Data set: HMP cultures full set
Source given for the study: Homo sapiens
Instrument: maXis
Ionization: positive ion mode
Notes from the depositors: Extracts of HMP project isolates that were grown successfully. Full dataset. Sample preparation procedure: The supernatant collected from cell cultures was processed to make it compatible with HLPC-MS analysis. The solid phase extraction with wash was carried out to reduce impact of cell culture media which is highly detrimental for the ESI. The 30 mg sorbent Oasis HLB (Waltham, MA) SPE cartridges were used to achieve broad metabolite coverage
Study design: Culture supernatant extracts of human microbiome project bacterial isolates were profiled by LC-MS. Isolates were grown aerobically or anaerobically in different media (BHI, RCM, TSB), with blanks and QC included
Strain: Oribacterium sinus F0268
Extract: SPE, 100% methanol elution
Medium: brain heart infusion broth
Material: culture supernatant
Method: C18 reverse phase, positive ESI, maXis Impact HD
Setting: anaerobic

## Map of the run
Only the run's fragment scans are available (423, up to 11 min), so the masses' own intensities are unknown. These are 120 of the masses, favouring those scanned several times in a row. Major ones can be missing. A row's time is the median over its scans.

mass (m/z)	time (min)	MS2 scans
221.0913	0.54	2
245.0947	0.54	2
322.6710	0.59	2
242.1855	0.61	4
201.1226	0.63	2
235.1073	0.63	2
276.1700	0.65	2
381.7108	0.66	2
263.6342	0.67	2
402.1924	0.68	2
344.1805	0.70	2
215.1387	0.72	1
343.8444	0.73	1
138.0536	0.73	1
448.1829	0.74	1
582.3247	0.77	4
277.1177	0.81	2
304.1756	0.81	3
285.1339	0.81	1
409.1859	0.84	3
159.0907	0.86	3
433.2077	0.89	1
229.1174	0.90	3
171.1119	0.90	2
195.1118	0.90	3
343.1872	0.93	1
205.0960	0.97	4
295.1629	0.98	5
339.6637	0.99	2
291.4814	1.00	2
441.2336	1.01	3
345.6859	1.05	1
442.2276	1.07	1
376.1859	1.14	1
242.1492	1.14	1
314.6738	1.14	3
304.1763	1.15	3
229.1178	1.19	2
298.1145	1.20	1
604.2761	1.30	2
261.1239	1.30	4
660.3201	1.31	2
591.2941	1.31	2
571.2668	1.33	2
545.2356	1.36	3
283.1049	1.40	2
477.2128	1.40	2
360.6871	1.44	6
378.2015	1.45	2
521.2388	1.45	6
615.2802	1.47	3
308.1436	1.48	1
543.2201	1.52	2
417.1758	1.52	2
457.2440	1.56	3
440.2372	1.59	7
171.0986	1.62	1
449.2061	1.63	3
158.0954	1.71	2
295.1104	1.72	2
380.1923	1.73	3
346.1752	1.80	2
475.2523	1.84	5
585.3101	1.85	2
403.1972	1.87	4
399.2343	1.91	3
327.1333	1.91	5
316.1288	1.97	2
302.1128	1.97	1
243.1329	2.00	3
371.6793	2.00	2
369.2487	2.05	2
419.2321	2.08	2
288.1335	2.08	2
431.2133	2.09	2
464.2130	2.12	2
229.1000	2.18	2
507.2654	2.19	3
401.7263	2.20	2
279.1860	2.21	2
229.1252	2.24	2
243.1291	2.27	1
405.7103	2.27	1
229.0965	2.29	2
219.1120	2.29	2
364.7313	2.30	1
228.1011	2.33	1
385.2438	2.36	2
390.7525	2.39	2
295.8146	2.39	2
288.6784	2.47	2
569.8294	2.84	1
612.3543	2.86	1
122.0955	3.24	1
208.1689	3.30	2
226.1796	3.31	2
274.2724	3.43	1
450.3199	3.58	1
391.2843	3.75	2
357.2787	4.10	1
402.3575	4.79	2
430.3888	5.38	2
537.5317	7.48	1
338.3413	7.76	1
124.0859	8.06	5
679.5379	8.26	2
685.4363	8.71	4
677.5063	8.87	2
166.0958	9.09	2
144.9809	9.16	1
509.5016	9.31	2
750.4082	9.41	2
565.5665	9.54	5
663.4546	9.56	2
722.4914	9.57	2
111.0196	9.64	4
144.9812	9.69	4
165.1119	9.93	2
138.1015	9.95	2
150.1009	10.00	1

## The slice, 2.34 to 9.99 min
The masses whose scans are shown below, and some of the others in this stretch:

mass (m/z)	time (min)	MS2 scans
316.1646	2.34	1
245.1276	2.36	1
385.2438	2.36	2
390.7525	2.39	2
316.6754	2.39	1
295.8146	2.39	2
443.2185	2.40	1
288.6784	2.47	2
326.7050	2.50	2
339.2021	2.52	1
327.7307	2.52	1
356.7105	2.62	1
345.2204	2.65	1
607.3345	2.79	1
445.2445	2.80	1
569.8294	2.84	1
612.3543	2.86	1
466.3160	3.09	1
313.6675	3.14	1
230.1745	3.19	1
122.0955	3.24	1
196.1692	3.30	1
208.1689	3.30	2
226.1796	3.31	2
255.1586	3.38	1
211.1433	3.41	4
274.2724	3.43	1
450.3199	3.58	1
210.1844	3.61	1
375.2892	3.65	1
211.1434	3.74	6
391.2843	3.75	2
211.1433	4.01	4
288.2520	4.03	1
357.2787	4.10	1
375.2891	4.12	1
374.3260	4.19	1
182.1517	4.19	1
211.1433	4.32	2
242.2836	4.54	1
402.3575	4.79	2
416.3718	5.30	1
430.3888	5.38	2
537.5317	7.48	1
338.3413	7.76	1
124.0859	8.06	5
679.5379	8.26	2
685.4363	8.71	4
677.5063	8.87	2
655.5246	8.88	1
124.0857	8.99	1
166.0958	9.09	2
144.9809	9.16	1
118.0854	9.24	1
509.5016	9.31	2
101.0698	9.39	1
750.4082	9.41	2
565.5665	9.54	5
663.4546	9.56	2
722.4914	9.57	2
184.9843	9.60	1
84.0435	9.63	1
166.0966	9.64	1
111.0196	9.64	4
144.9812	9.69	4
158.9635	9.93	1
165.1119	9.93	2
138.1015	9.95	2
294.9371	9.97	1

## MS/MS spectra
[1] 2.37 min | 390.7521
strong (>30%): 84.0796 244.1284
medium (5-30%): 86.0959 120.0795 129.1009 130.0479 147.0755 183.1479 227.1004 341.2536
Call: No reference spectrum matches. Formula: undetermined. Fragments with one fitting formula: 147.0755 C5H11N2O3+, 86.0959 C5H12N+, 84.0796 C5H10N+. Possible markers: 86.0959 (leucine or isoleucine immonium), 84.0796 (lysine or pipecolate immonium).

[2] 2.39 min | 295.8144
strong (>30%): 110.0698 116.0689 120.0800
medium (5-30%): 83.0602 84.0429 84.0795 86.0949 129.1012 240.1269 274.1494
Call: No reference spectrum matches. Formula: undetermined. Fragments with one fitting formula: 86.0949 C5H12N+, 84.0795 C5H10N+, 83.0602 C4H7N2+. Possible markers: 84.0795 (lysine or pipecolate immonium).

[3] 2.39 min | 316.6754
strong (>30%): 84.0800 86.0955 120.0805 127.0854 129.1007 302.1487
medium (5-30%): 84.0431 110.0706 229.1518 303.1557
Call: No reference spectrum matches. Formula: undetermined. Fragments with one fitting formula: 86.0955 C5H12N+, 84.0800 C5H10N+. Possible markers: 86.0955 (leucine or isoleucine immonium), 84.0800 (lysine or pipecolate immonium).

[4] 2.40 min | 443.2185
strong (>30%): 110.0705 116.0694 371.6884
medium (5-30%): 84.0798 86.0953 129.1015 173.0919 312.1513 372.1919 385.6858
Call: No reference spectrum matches. Formula: undetermined. Fragments with one fitting formula: 116.0694 C5H10NO2+, 86.0953 C5H12N+, 84.0798 C5H10N+. Possible markers: 86.0953 (leucine or isoleucine immonium).

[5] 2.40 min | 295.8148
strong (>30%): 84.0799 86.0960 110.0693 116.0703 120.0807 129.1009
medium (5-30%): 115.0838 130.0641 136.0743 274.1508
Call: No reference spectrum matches. Formula: undetermined. Fragments with one fitting formula: 86.0960 C5H12N+, 84.0799 C5H10N+. Possible markers: 86.0960 (leucine or isoleucine immonium), 84.0799 (lysine or pipecolate immonium).

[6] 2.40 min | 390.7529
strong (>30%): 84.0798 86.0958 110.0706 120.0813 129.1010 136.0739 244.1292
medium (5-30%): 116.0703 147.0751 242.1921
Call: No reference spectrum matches. Formula: undetermined. Fragments with one fitting formula: 147.0751 C5H11N2O3+, 120.0813 C8H10N+, 116.0703 C5H10NO2+, 86.0958 C5H12N+, 84.0798 C5H10N+. Possible markers: 120.0813 (phenylalanine immonium), 86.0958 (leucine or isoleucine immonium), 84.0798 (lysine or pipecolate immonium).

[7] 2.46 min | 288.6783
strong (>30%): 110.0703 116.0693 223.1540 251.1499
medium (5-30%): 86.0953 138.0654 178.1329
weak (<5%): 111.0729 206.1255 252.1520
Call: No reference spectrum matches. Formula: undetermined. Fragments with one fitting formula: 86.0953 C5H12N+. Possible markers: 86.0953 (leucine or isoleucine immonium).

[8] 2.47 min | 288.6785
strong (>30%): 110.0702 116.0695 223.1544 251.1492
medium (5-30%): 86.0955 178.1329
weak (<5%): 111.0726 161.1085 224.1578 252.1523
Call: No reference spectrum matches. Formula: undetermined. Fragments with one fitting formula: 86.0955 C5H12N+. Possible markers: 86.0955 (leucine or isoleucine immonium).

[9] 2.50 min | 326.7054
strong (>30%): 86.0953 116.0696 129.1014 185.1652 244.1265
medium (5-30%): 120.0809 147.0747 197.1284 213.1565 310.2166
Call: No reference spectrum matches. Formula: undetermined. Fragments with one fitting formula: 120.0809 C8H10N+, 116.0696 C5H10NO2+, 86.0953 C5H12N+. Possible markers: 120.0809 (phenylalanine immonium), 86.0953 (leucine or isoleucine immonium).

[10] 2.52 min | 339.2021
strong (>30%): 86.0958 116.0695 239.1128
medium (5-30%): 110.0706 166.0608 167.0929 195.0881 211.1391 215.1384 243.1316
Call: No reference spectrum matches. Formula candidates: C16H27N4O4+, score 0.21. Fragments with one fitting formula: 116.0695 C5H10NO2+, 86.0958 C5H12N+. Possible markers: 86.0958 (leucine or isoleucine immonium).

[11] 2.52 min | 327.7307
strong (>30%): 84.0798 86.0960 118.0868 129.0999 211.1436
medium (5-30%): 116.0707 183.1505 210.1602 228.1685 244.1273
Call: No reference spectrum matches. Formula: undetermined. Fragments with one fitting formula: 118.0868 C5H12NO2+, 116.0707 C5H10NO2+, 86.0960 C5H12N+, 84.0798 C5H10N+. Possible markers: 86.0960 (leucine or isoleucine immonium), 84.0798 (lysine or pipecolate immonium).

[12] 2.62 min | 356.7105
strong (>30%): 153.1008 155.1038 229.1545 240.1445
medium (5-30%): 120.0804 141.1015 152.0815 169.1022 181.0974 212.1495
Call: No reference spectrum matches. Formula: undetermined. Fragments with one fitting formula: 120.0804 C8H10N+.

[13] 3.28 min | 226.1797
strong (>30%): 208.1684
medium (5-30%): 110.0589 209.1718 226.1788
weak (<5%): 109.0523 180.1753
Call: Ion C13H24NO2+, likely [M+H]+ of C13H23NO2; structure open.

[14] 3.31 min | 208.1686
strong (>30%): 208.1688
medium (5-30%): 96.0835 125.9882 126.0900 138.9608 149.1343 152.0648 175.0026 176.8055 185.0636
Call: Ion formula probably C13H22NO+. This scan alone may not settle the call.

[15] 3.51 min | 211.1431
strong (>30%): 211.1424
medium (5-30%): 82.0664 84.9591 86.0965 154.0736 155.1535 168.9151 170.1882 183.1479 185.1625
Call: Ion C11H19N2O2+, likely [M+H]+ of C11H18N2O2; structure open.

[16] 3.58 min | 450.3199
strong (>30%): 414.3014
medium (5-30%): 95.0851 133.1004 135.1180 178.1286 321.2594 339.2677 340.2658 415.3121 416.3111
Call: [M+H]+ of C26H43NO5: glycodeoxycholic acid, CC(CCC(=O)NCC(=O)O)C1CCC2C3CCC4CC(O)CCC4(C)C3CC(O)C12C, or an isomer much like it.
Chance of each structure for C26H43NO5 [M+H]+:
  glycodeoxycholic acid, CC(CCC(=O)NCC(=O)O)C1CCC2C3CCC4CC(O)CCC4(C)C3CC(O)C12C 0.44
  Glycoursodeoxycholic acid, CC(CCC(=O)NCC(=O)O)C1CCC2C3C(O)CC4CC(O)CCC4(C)C3CCC12C 0.07
  CC(CCC(=O)NCC(=O)O)C1CCC2C3C(O)CC4CCCCC4(C)C3CC(O)C12C (in silico) 0.04
  not listed 0.45

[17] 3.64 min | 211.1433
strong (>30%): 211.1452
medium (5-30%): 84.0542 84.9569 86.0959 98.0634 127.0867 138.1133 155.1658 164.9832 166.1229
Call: Ion C11H19N2O2+, likely [M+H]+ of C11H18N2O2; structure open.

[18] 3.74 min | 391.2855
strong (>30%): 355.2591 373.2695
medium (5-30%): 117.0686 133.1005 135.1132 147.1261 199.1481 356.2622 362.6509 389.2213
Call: The ion is C24H39O4+. This scan alone may not settle the call.

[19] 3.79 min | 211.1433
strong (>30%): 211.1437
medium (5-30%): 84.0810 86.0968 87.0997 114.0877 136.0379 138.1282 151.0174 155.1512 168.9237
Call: Tentatively Cyclo(proline-leucine), CC(C)CC1NC(=O)C2CCCN2C1=O or a related isomer (C11H18N2O2, [M+H]+).

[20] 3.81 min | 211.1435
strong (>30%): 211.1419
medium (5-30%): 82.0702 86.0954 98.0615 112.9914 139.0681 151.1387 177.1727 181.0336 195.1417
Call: Ion formula probably C11H19N2O2+.

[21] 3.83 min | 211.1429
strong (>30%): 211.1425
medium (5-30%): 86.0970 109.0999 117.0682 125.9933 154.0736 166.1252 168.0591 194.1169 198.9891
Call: The ion is C11H19N2O2+. This scan alone may not settle the call.

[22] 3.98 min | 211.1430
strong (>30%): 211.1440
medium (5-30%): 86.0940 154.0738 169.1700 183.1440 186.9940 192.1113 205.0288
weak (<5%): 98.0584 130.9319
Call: Ion formula probably C11H19N2O2+.

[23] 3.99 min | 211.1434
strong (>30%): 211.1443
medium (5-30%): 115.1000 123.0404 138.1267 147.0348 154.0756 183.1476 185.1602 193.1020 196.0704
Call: Ion formula probably C11H19N2O2+.

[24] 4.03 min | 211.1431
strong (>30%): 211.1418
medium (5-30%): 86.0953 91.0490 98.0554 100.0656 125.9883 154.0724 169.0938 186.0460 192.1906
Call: The ion is C11H19N2O2+. This scan alone may not settle the call.

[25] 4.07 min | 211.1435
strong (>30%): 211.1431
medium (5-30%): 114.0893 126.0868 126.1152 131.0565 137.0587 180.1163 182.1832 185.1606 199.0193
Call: Ion C11H19N2O2+, likely [M+H]+ of C11H18N2O2; structure open.

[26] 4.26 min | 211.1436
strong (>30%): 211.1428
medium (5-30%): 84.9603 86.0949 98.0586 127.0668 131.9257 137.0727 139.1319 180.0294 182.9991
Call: Ion C11H19N2O2+, likely [M+H]+ of C11H18N2O2; structure open.

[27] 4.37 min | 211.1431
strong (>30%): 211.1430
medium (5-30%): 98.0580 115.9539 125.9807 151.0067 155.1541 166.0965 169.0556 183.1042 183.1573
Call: The ion is C11H19N2O2+. This scan alone may not settle the call.

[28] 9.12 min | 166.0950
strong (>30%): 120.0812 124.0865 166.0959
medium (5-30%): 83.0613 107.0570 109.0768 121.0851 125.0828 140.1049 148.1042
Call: Ion formula probably C8H12N3O+.

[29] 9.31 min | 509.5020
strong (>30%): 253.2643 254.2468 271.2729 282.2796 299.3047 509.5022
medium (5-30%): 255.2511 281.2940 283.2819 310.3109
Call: Likely N-[2-(tetradecanoylamino)ethyl]hexadecanamide, CCCCCCCCCCCCCCCC(=O)NCCNC(=O)CCCCCCCCCCCCC or a close isomer (C32H64N2O2, [M+H]+).

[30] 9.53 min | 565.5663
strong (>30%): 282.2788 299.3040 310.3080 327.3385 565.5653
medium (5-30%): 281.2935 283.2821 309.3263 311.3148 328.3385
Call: Likely N-[2-(hexadecanoylamino)ethyl]octadecanamide, CCCCCCCCCCCCCCCCCC(=O)NCCNC(=O)CCCCCCCCCCCCCCC or a close isomer (C36H72N2O2, [M+H]+). Likely class: Fatty Acyls.

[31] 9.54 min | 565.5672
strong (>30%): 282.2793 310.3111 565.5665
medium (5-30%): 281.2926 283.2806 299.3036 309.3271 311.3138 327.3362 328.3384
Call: Likely N-[2-(hexadecanoylamino)ethyl]octadecanamide, CCCCCCCCCCCCCCCCCC(=O)NCCNC(=O)CCCCCCCCCCCCCCC or a close isomer (C36H72N2O2, [M+H]+).

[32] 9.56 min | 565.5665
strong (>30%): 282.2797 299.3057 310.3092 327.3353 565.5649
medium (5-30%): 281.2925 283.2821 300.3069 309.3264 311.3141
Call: Likely N-[2-(hexadecanoylamino)ethyl]octadecanamide, CCCCCCCCCCCCCCCCCC(=O)NCCNC(=O)CCCCCCCCCCCCCCC or a close isomer (C36H72N2O2, [M+H]+).

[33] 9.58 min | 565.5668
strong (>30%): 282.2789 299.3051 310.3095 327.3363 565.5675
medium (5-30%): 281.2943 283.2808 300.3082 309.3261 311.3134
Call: Likely N-[2-(hexadecanoylamino)ethyl]octadecanamide, CCCCCCCCCCCCCCCCCC(=O)NCCNC(=O)CCCCCCCCCCCCCCC or a close isomer (C36H72N2O2, [M+H]+). Likely class: Fatty Acyls.

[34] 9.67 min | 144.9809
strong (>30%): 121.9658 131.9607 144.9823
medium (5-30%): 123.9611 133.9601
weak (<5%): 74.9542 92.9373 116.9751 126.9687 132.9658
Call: Likely inorganic or metal-containing ion.

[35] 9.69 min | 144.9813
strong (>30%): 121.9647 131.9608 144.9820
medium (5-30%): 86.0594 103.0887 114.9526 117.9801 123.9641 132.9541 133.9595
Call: Likely inorganic or metal-containing ion.

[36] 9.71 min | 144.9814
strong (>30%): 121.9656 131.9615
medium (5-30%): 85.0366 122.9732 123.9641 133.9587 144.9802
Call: Likely inorganic or metal-containing ion.

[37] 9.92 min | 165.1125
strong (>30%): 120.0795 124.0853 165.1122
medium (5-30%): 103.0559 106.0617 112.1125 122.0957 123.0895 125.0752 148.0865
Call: Ion formula probably C8H13N4+. This scan alone may not settle the call.

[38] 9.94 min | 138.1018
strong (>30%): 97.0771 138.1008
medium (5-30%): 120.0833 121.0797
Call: Ion formula probably C7H12N3+. This scan alone may not settle the call.

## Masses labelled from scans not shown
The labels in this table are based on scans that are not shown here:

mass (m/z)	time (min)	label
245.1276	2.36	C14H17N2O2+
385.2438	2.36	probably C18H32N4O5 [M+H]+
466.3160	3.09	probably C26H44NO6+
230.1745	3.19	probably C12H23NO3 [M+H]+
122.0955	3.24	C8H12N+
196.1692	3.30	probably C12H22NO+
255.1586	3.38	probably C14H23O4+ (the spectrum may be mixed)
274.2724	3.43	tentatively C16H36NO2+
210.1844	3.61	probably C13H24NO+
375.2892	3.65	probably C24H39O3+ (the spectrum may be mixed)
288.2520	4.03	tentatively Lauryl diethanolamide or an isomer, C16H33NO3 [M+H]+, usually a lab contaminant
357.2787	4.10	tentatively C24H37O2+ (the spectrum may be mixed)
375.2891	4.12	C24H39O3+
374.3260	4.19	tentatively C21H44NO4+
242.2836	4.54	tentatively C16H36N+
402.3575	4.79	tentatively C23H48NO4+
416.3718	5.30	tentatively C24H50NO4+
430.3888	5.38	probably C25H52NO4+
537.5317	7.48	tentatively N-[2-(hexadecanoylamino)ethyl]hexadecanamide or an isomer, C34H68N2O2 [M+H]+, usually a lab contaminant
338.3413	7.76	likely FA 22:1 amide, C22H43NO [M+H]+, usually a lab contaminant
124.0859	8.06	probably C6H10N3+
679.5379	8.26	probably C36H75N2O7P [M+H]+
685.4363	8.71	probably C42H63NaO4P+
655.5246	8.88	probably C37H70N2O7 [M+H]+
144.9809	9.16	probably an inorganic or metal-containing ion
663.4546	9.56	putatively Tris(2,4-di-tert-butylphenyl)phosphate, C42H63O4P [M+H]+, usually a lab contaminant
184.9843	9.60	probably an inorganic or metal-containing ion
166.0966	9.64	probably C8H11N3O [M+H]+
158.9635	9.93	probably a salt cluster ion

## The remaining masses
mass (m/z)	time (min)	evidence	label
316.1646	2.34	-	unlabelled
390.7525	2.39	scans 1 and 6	unlabelled
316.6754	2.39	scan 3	unlabelled
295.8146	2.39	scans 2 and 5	unlabelled
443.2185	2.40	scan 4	unlabelled
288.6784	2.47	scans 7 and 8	unlabelled
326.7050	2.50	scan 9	unlabelled
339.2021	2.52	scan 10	unlabelled
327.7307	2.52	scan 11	unlabelled
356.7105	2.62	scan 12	unlabelled
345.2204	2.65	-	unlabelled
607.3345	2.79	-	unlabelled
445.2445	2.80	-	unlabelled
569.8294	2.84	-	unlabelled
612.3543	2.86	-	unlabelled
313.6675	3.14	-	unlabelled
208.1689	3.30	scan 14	tentatively C13H22NO+
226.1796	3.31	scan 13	probably C13H23NO2 [M+H]+
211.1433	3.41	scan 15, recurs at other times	probably C11H18N2O2 [M+H]+ (perhaps background, or a peak's tail)
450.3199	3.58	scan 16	glycodeoxycholic acid or an isomer, C26H43NO5 [M+H]+
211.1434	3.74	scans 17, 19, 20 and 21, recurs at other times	tentatively Cyclo(proline-leucine) or an isomer, C11H18N2O2 [M+H]+ (perhaps background, or a peak's tail)
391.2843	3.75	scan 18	probably C24H39O4+
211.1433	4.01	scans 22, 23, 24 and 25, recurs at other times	probably C11H18N2O2 [M+H]+ (perhaps background, or a peak's tail)
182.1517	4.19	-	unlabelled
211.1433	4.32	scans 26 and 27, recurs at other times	probably C11H18N2O2 [M+H]+ (perhaps background, or a peak's tail)
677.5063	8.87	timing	probably [M+Na]+ of the molecule that gives 655.5246 (C37H70N2O7)
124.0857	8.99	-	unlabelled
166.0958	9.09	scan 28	tentatively C8H12N3O+
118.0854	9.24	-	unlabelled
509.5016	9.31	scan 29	likely N-[2-(tetradecanoylamino)ethyl]hexadecanamide or an isomer, C32H64N2O2 [M+H]+, usually a lab contaminant
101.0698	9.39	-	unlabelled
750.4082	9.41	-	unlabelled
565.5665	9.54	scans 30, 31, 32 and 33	likely N-[2-(hexadecanoylamino)ethyl]octadecanamide or an isomer, C36H72N2O2 [M+H]+, usually a lab contaminant
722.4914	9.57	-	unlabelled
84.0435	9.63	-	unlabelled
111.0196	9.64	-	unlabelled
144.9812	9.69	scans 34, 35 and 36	probably an inorganic or metal-containing ion
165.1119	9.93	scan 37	tentatively C8H13N4+
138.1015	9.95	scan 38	tentatively C7H12N3+
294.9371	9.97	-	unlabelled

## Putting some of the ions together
- At 8.88 min, 2 masses probably come from one molecule, C37H70N2O7: 655.5246 [M+H]+ and 677.5063 [M+Na]+.